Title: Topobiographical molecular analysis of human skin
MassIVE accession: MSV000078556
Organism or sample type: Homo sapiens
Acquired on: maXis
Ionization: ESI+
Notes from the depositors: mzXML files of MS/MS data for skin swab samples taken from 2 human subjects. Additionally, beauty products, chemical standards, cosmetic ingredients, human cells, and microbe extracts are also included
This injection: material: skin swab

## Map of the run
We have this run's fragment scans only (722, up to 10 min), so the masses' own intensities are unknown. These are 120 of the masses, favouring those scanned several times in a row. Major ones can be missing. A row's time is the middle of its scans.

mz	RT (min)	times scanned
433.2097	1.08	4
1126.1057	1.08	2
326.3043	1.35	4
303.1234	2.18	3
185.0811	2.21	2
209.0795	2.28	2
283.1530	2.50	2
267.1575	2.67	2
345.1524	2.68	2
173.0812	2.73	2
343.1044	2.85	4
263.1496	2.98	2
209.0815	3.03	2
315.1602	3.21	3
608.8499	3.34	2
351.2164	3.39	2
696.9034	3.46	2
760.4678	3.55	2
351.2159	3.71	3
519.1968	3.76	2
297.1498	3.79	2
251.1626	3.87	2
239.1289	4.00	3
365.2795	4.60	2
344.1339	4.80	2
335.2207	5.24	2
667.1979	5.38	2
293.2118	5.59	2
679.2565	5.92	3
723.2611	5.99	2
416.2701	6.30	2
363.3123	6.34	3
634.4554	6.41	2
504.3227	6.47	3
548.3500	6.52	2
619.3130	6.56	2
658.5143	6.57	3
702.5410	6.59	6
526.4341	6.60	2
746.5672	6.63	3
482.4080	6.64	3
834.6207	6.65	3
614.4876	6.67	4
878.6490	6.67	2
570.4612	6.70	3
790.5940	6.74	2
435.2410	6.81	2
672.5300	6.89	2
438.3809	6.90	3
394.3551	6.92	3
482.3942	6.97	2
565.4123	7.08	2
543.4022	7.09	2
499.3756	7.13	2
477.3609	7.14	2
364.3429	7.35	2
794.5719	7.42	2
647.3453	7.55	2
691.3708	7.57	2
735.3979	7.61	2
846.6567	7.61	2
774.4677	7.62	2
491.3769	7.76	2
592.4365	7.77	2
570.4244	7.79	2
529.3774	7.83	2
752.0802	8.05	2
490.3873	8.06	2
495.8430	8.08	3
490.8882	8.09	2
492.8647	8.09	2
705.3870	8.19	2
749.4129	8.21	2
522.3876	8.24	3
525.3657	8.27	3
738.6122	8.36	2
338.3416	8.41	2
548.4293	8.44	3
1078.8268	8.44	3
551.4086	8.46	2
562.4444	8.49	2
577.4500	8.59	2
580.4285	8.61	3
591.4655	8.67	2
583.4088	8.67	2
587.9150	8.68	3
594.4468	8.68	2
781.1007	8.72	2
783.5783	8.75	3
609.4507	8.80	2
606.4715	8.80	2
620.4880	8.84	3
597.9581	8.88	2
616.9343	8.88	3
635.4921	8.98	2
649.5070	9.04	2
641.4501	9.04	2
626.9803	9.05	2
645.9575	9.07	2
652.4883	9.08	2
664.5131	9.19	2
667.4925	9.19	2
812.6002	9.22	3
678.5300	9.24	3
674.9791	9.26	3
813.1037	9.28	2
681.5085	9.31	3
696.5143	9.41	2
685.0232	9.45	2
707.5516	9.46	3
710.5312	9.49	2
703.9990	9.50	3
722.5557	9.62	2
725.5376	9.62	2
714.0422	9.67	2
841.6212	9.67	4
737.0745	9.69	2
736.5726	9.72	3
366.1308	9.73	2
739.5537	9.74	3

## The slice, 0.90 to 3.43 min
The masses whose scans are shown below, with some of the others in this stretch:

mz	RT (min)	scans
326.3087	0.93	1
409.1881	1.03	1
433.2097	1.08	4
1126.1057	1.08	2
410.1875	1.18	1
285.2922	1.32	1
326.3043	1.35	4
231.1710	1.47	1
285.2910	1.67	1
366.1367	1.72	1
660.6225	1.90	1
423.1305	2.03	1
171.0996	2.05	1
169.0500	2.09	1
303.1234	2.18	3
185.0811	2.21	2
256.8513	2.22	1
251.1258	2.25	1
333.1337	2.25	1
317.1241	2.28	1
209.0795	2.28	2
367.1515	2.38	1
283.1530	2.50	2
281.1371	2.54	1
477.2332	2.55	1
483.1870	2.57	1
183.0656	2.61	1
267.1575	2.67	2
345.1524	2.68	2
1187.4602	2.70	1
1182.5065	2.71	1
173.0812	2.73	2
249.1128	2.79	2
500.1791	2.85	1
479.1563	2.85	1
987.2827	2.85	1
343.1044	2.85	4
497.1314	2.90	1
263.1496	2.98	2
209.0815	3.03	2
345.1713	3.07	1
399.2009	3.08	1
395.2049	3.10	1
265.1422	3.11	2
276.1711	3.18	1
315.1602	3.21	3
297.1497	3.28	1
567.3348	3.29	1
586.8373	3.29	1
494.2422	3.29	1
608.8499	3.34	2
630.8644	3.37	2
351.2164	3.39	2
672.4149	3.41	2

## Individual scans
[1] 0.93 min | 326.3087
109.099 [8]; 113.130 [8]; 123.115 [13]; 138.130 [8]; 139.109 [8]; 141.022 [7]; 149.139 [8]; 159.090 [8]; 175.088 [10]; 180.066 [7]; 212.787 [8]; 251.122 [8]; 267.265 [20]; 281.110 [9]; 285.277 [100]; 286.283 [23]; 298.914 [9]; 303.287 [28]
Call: Tentative composition C20H40NO2+. (p = 0.69).
Peak formulas, by exact mass: m/z 285.277 C18H37O2+ | m/z 267.265 C18H35O+ | m/z 139.109 C9H15O+ | m/z 123.115 C9H15+ | m/z 109.099 C8H13+
Candidates for C20H36O2 [M+NH4]+, with the chance of each: Sclareol, C=CC(C)(O)CCC1C(C)(O)CCC2C(C)(C)CCCC21C 10% | other 90%

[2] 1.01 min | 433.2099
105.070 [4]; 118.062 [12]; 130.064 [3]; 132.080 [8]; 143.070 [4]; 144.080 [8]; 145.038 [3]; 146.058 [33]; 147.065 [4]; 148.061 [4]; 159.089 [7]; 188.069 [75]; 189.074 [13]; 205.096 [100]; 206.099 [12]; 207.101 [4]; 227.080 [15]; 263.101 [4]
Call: C21H29N4O6+; most likely C21H28N4O6 as [M+H]+. No structure assigned. A better scan would help confirm this. (p = 0.86).
Peak formulas, by exact mass: m/z 227.080 C13H11N2O2+ | m/z 205.096 C11H13N2O2+ | m/z 188.069 C11H10NO2+ | m/z 146.058 C9H8NO+ | m/z 144.080 C10H10N+ | m/z 143.070 C7H11O3+ | m/z 132.080 C9H10N+

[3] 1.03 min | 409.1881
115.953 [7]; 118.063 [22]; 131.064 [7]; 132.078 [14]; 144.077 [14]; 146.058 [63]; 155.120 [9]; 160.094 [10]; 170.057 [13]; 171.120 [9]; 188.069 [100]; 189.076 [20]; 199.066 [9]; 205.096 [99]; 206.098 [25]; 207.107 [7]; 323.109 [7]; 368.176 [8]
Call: Tentative composition C22H25N4O4+. (p = 0.60).
Peak formulas, by exact mass: m/z 323.109 C17H15N4O3+ | m/z 207.107 C6H15N4O4+ | m/z 205.096 C11H13N2O2+ | m/z 189.076 C9H9N4O+ | m/z 188.069 C11H10NO2+ | m/z 144.077 C5H10N3O2+ | m/z 118.063 C8H8N+

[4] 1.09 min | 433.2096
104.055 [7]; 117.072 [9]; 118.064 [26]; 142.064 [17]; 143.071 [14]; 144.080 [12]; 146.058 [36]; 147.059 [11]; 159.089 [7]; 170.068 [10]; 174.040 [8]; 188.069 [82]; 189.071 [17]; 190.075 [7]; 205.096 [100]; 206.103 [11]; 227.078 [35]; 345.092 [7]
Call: C21H29N4O6+; most likely C21H28N4O6 as [M+H]+. No structure assigned. A better scan would help confirm this. (p = 0.91).
Peak formulas, by exact mass: m/z 205.096 C11H13N2O2+ | m/z 188.069 C11H10NO2+ | m/z 174.040 C6H8NO5+ | m/z 144.080 C10H10N+ | m/z 143.071 C7H11O3+ | m/z 142.064 C10H8N+ | m/z 118.064 C8H8N+

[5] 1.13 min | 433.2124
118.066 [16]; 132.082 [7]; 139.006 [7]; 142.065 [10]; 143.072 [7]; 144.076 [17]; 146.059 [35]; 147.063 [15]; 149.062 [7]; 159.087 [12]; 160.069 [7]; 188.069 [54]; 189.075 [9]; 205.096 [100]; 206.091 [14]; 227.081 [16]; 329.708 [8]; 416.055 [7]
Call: Tentative composition C26H29N2O4+. (p = 0.62).
Peak formulas, by exact mass: m/z 227.081 C13H11N2O2+ | m/z 205.096 C11H13N2O2+ | m/z 188.069 C11H10NO2+ | m/z 146.059 C9H8NO+ | m/z 142.065 C10H8N+ | m/z 118.066 C8H8N+
Candidates for C26H28N2O4 [M+H]+, with the chance of each: C#CCOc1ccccc1CCCCCC(=O)NC(Cc1c[nH]c2ccccc12)C(=O)O (in silico) 14% | other 86%

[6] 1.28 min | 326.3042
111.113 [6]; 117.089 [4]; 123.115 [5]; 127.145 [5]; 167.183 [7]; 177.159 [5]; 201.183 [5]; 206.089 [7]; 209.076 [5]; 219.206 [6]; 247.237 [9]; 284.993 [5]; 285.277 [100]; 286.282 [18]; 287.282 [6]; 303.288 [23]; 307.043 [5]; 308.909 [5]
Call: Tentative composition C20H40NO2+. A better scan would help confirm this. (p = 0.71).
Peak formulas, by exact mass: m/z 285.277 C18H37O2+ | m/z 201.183 C12H25O2+ | m/z 123.115 C9H15+ | m/z 117.089 C6H13O2+
Candidates for C20H36O2 [M+NH4]+, with the chance of each: Sclareol, C=CC(C)(O)CCC1C(C)(O)CCC2C(C)(C)CCCC21C 16% | other 84%

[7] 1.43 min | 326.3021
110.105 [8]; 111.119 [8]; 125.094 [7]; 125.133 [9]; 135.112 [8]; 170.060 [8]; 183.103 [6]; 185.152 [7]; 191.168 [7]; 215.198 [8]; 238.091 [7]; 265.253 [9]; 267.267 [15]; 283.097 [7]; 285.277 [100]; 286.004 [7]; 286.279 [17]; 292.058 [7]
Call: Tentative composition C20H40NO2+. (p = 0.69).
Peak formulas, by exact mass: m/z 285.277 C18H37O2+ | m/z 267.267 C18H35O+ | m/z 265.253 C18H33O+ | m/z 215.198 C13H27O2+ | m/z 185.152 C11H21O2+ | m/z 125.133 C9H17+ | m/z 125.094 C8H13O+

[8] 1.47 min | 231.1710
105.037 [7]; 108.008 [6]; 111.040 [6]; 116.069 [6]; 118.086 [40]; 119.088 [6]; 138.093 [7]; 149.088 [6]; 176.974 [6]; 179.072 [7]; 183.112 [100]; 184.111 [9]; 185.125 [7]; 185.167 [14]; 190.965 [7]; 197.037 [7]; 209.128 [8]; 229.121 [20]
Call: Tentative composition C11H23N2O3+. A better scan would help confirm this. (p = 0.68).
Peak formulas, by exact mass: m/z 183.112 C9H15N2O2+ | m/z 118.086 C5H12NO2+ | m/z 116.069 C5H10NO2+

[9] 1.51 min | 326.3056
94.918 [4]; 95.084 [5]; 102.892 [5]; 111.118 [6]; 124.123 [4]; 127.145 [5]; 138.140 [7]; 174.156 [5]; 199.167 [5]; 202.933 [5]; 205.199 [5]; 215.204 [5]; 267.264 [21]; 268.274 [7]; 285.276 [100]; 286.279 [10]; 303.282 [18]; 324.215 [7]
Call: Tentative composition C20H40NO2+. A better scan would help confirm this. (p = 0.69).
Peak formulas, by exact mass: m/z 285.276 C18H37O2+ | m/z 267.264 C18H35O+ | m/z 199.167 C12H23O2+ | m/z 111.118 C8H15+ | m/z 95.084 C7H11+

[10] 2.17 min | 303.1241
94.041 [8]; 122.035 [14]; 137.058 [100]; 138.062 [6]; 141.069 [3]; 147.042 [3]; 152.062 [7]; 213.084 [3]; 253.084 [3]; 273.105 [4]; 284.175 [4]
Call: C17H19O5+; most likely C17H18O5 as [M+H]+. No structure assigned. A better scan would help confirm this. (p = 0.74).
Peak formulas, by exact mass: m/z 137.058 C8H9O2+

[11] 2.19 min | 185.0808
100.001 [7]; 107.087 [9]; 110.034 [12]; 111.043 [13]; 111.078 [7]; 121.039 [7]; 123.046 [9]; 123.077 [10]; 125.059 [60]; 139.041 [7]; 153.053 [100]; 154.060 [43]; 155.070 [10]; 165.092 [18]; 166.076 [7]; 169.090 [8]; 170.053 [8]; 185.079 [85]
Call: [M+H]+ of C9H12O4; best candidate, uncertain: 3,4,5-Trimethoxyphenol, COc1cc(O)cc(OC)c1OC. (p = 0.57).
Peak formulas, by exact mass: m/z 185.079 C9H13O4+ (precursor) | m/z 155.070 C8H11O3+ | m/z 153.053 C8H9O3+ | m/z 125.059 C7H9O2+ | m/z 111.078 C7H11O+ | m/z 111.043 C6H7O2+ | m/z 107.087 C8H11+
Candidates for C9H12O4 [M+H]+, with the chance of each: 3,4,5-Trimethoxyphenol, COc1cc(O)cc(OC)c1OC 57% | 2,4,5-trimethoxyphenol, COc1cc(OC)c(OC)cc1O 7% | 2,3,5-trimethoxyphenol, COc1cc(O)c(OC)c(OC)c1 4% | 2,4,6-Trimethoxyphenol, COc1cc(OC)c(O)c(OC)c1 3% | other 29%

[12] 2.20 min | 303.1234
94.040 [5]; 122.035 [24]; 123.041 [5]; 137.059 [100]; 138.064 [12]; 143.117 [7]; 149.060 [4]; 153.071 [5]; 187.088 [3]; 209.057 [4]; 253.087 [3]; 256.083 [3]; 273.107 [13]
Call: C17H19O5+; most likely C17H18O5 as [M+H]+. No structure assigned. (p = 0.72).
Peak formulas, by exact mass: m/z 153.071 C12H9+ | m/z 137.059 C8H9O2+

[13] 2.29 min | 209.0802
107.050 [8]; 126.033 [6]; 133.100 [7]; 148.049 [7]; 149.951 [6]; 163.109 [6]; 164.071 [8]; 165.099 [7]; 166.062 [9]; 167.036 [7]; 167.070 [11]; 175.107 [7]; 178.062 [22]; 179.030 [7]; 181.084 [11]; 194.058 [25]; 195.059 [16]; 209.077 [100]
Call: Tentative composition C11H13O4+.

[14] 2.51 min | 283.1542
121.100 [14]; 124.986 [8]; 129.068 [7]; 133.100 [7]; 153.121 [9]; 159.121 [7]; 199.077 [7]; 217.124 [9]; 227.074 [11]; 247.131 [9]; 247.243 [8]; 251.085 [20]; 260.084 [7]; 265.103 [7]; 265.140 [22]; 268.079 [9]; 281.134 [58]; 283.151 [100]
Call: Tentative composition C15H23O5+. A better scan would help confirm this.

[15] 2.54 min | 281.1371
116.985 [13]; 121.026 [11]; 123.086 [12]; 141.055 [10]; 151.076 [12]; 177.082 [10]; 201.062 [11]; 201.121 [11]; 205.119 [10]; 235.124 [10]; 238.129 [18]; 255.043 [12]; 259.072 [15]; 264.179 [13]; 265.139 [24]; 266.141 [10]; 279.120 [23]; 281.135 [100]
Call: Tentative composition C15H21O5+. This ion alone may not settle the call.

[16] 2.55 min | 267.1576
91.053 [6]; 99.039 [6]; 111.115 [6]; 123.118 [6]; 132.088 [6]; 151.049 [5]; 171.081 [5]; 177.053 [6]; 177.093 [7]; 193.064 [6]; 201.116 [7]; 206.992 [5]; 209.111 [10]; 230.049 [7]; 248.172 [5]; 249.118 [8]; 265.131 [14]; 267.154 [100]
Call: Tentative composition C15H23O4+. A better scan would help confirm this.

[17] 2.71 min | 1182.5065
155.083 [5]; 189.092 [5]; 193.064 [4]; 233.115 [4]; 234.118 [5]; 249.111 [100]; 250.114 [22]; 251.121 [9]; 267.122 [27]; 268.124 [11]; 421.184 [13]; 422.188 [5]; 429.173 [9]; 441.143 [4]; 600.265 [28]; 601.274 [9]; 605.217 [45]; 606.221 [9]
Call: [2M+NH4]+ of C28H38O13; probably Lyoniresinol 9'-glucoside, COc1cc(C2c3c(cc(OC)c(O)c3OC)CC(CO)C2COC2OC(CO)C(O)C(O)C2O)cc(OC)c1O or a near isomer. This ion alone may not settle the call. (p = 0.71).
Peak formulas, by exact mass: m/z 429.173 C20H29O10+ | m/z 421.184 C22H29O8+ | m/z 267.122 C14H19O5+ | m/z 249.111 C14H17O4+ | m/z 233.115 C14H17O3+ | m/z 193.064 C14H9O+

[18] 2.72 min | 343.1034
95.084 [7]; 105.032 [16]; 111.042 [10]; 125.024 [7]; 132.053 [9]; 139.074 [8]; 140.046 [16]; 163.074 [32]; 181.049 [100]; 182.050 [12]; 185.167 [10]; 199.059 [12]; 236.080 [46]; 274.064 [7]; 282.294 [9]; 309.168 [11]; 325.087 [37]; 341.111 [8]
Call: C15H19O9+; most likely C15H20O10 as [M+H-H2O]+. No structure assigned. A better scan would help confirm this. (p = 0.72).
Peak formulas, by exact mass: m/z 325.087 C15H17O8+ | m/z 199.059 C9H11O5+ | m/z 181.049 C9H9O4+ | m/z 163.074 C10H11O2+ | m/z 139.074 C8H11O2+ | m/z 125.024 C6H5O3+ | m/z 111.042 C6H7O2+ | m/z 105.032 C7H5O+ | m/z 95.084 C7H11+
Candidates for C15H20O10 [M+H-H2O]+, with the chance of each: COc1cc(C(=O)OCC2OC(O)C(O)C(O)C2O)cc(OC)c1O 24% | Benzoic acid + 1O, 2MeO, O-Hex, COc1cc(C(=O)OC2OC(CO)C(O)C(O)C2O)cc(OC)c1O 7% | COc1cc(C(=O)OC2C(O)OC(CO)C(O)C2O)cc(OC)c1O 4% | COc1cc(C(=O)OC2C(O)C(O)OC(CO)C2O)cc(OC)c1O (in silico) 3% | other 62%

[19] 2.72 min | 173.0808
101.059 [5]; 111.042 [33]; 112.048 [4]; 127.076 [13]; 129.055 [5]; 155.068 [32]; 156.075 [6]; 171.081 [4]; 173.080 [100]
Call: Tentative composition C8H13O4+. A better scan would help confirm this. (p = 0.75).
Peak formulas, by exact mass: m/z 173.080 C8H13O4+ (precursor) | m/z 155.068 C8H11O3+ | m/z 129.055 C6H9O3+ | m/z 127.076 C7H11O2+ | m/z 111.042 C6H7O2+ | m/z 101.059 C5H9O2+
Candidates, with the chance of each: 6-(2-hydroxyethoxy)-6-oxohexanoic acid, O=C(O)CCCCC(=O)OCCO as [M+H-H2O]+ 6% | 1,4-dioxecane-5,10-dione, O=C1CCCCC(=O)OCCO1 as [M+H]+ 6% | other 88%

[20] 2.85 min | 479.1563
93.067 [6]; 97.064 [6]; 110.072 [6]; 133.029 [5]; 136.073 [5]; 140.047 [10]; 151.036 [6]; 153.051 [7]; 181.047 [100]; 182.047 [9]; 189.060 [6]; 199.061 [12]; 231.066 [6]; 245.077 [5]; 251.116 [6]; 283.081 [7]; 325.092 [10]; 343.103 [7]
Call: Tentative composition C23H27O11+. This ion alone may not settle the call. (p = 0.70).
Peak formulas, by exact mass: m/z 343.103 C15H19O9+ | m/z 325.092 C15H17O8+ | m/z 283.081 C13H15O7+ | m/z 245.077 C14H13O4+ | m/z 231.066 C13H11O4+ | m/z 199.061 C9H11O5+ | m/z 181.047 C9H9O4+ | m/z 133.029 C8H5O2+ | m/z 97.064 C6H9O+

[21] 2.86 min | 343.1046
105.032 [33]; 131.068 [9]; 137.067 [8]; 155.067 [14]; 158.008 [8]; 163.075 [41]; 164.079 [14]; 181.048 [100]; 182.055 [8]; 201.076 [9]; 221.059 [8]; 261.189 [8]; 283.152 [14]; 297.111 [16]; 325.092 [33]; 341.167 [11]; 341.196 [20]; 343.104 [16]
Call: C15H19O9+; most likely C15H20O10 as [M+H-H2O]+. No structure assigned. A better scan would help confirm this. (p = 0.85).
Peak formulas, by exact mass: m/z 343.104 C15H19O9+ (precursor) | m/z 325.092 C15H17O8+ | m/z 201.076 C9H13O5+ | m/z 181.048 C9H9O4+ | m/z 163.075 C10H11O2+ | m/z 131.068 C6H11O3+ | m/z 105.032 C7H5O+
Candidates, with the chance of each: COc1cc(C(=O)OCC2OC(O)C(O)C(O)C2O)cc(OC)c1O as [M+H-H2O]+ 43% | COc1cc2cc(OC)c1OC1OC(COC2=O)C(O)C(O)C1O as [M+H]+ 4% | COc1cc(C(=O)OC2C(O)OC(CO)C(O)C2O)cc(OC)c1O as [M+H-H2O]+ 4% | COc1cc(C(=O)OCC(O)C(O)C(O)C(O)C=O)cc(OC)c1O as [M+H-H2O]+ (in silico) 3% | other 46%

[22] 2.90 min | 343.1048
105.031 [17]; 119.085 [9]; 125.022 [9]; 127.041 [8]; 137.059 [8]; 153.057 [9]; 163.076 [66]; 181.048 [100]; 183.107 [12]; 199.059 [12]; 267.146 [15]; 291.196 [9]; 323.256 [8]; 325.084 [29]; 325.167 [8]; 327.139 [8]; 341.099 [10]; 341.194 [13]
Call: C15H19O9+; most likely C15H20O10 as [M+H-H2O]+. No structure assigned. A better scan would help confirm this. (p = 0.81).
Peak formulas, by exact mass: m/z 199.059 C9H11O5+ | m/z 181.048 C9H9O4+ | m/z 163.076 C10H11O2+ | m/z 137.059 C8H9O2+ | m/z 125.022 C6H5O3+ | m/z 119.085 C9H11+
Candidates, with the chance of each: COc1cc(C(=O)OCC2OC(O)C(O)C(O)C2O)cc(OC)c1O as [M+H-H2O]+ 38% | COc1cc2cc(OC)c1OC1OC(COC2=O)C(O)C(O)C1O as [M+H]+ 4% | COc1cc(C(=O)OC2C(O)OC(CO)C(O)C2O)cc(OC)c1O as [M+H-H2O]+ 3% | other 55%

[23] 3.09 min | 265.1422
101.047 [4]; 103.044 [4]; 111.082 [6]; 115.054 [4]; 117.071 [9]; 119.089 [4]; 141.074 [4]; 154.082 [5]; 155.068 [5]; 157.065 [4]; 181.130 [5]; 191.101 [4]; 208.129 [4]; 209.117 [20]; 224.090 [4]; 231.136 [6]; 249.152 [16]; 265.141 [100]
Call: Tentative composition C15H21O4+. A better scan would help confirm this.

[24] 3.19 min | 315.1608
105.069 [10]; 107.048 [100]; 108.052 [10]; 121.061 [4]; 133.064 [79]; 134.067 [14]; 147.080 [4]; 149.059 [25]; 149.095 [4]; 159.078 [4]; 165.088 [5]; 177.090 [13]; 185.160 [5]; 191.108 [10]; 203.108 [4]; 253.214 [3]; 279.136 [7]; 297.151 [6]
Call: Tentative composition C19H23O4+. A better scan would help confirm this. (p = 0.80).
Peak formulas, by exact mass: m/z 279.136 C19H19O2+ | m/z 191.108 C12H15O2+ | m/z 177.090 C11H13O2+ | m/z 165.088 C10H13O2+ | m/z 149.059 C9H9O2+ | m/z 147.080 C10H11O+ | m/z 133.064 C9H9O+ | m/z 107.048 C7H7O+ | m/z 105.069 C8H9+
Candidates for C19H22O4 [M+H]+, with the chance of each: Platyphyllonol, O=C(CCc1ccc(O)cc1)CC(O)CCc1ccc(O)cc1 13% | other 87%

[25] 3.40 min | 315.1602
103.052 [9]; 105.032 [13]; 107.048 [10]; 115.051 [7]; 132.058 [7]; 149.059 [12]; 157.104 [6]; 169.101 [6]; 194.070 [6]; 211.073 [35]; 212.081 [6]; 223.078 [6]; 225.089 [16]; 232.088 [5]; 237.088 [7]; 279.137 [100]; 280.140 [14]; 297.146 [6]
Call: C19H23O4+; most likely C19H22O4 as [M+H]+. No structure assigned. (p = 0.80).
Peak formulas, by exact mass: m/z 297.146 C19H21O3+ | m/z 279.137 C19H19O2+ | m/z 237.088 C16H13O2+ | m/z 225.089 C15H13O2+ | m/z 211.073 C14H11O2+ | m/z 169.101 C13H13+ | m/z 149.059 C9H9O2+ | m/z 107.048 C7H7O+ | m/z 105.032 C7H5O+

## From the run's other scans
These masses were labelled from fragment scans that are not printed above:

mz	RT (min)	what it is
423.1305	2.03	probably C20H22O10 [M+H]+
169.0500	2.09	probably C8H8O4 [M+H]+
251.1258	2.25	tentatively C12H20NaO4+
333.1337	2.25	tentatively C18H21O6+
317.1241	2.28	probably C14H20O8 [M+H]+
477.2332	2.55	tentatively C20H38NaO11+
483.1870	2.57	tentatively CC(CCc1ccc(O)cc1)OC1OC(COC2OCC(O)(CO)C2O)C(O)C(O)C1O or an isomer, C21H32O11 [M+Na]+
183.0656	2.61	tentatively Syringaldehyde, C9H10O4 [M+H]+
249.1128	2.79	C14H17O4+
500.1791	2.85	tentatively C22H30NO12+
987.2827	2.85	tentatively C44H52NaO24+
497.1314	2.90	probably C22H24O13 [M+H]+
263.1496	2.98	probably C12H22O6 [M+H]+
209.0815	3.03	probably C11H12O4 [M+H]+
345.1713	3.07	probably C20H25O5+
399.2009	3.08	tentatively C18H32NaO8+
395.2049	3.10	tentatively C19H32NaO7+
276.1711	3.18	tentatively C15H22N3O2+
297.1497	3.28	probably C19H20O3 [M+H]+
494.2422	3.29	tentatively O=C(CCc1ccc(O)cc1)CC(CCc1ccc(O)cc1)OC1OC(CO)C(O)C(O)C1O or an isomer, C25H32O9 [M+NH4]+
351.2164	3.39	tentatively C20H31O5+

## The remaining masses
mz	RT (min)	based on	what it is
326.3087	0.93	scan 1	tentatively C20H40NO2+
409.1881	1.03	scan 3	tentatively C22H25N4O4+
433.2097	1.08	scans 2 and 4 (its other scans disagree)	probably C21H28N4O6 [M+H]+
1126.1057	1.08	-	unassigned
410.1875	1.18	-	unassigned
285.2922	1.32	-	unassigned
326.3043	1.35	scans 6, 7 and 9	tentatively C20H40NO2+
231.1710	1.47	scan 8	tentatively C11H23N2O3+
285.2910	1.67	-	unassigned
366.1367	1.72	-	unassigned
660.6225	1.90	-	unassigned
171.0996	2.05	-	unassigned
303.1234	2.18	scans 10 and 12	probably C17H18O5 [M+H]+
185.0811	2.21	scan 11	tentatively 3,4,5-Trimethoxyphenol, C9H12O4 [M+H]+
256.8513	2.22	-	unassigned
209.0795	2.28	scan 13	tentatively C11H13O4+
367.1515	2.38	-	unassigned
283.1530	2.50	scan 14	tentatively C15H23O5+
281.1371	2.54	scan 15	tentatively C15H21O5+
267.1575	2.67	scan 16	tentatively C15H23O4+
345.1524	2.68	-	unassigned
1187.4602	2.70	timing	probably [2M+Na]+ of the molecule that gives 1182.5065 (likely Lyoniresinol 9'-glucoside or an isomer)
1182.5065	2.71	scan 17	likely Lyoniresinol 9'-glucoside or an isomer, C28H38O13 [2M+NH4]+
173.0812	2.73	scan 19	tentatively C8H13O4+
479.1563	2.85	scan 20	tentatively C23H27O11+
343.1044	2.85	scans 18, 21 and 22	probably C15H20O10 [M+H-H2O]+
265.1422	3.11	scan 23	tentatively C15H21O4+
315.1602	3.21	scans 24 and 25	probably C19H22O4 [M+H]+
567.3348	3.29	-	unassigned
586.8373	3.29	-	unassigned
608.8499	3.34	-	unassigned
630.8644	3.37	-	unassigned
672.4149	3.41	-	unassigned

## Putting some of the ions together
- At 2.71 min, 2 masses probably come from one molecule, likely Lyoniresinol 9'-glucoside or an isomer (C28H38O13): 1182.5065 [2M+NH4]+ and 1187.4602 [2M+Na]+.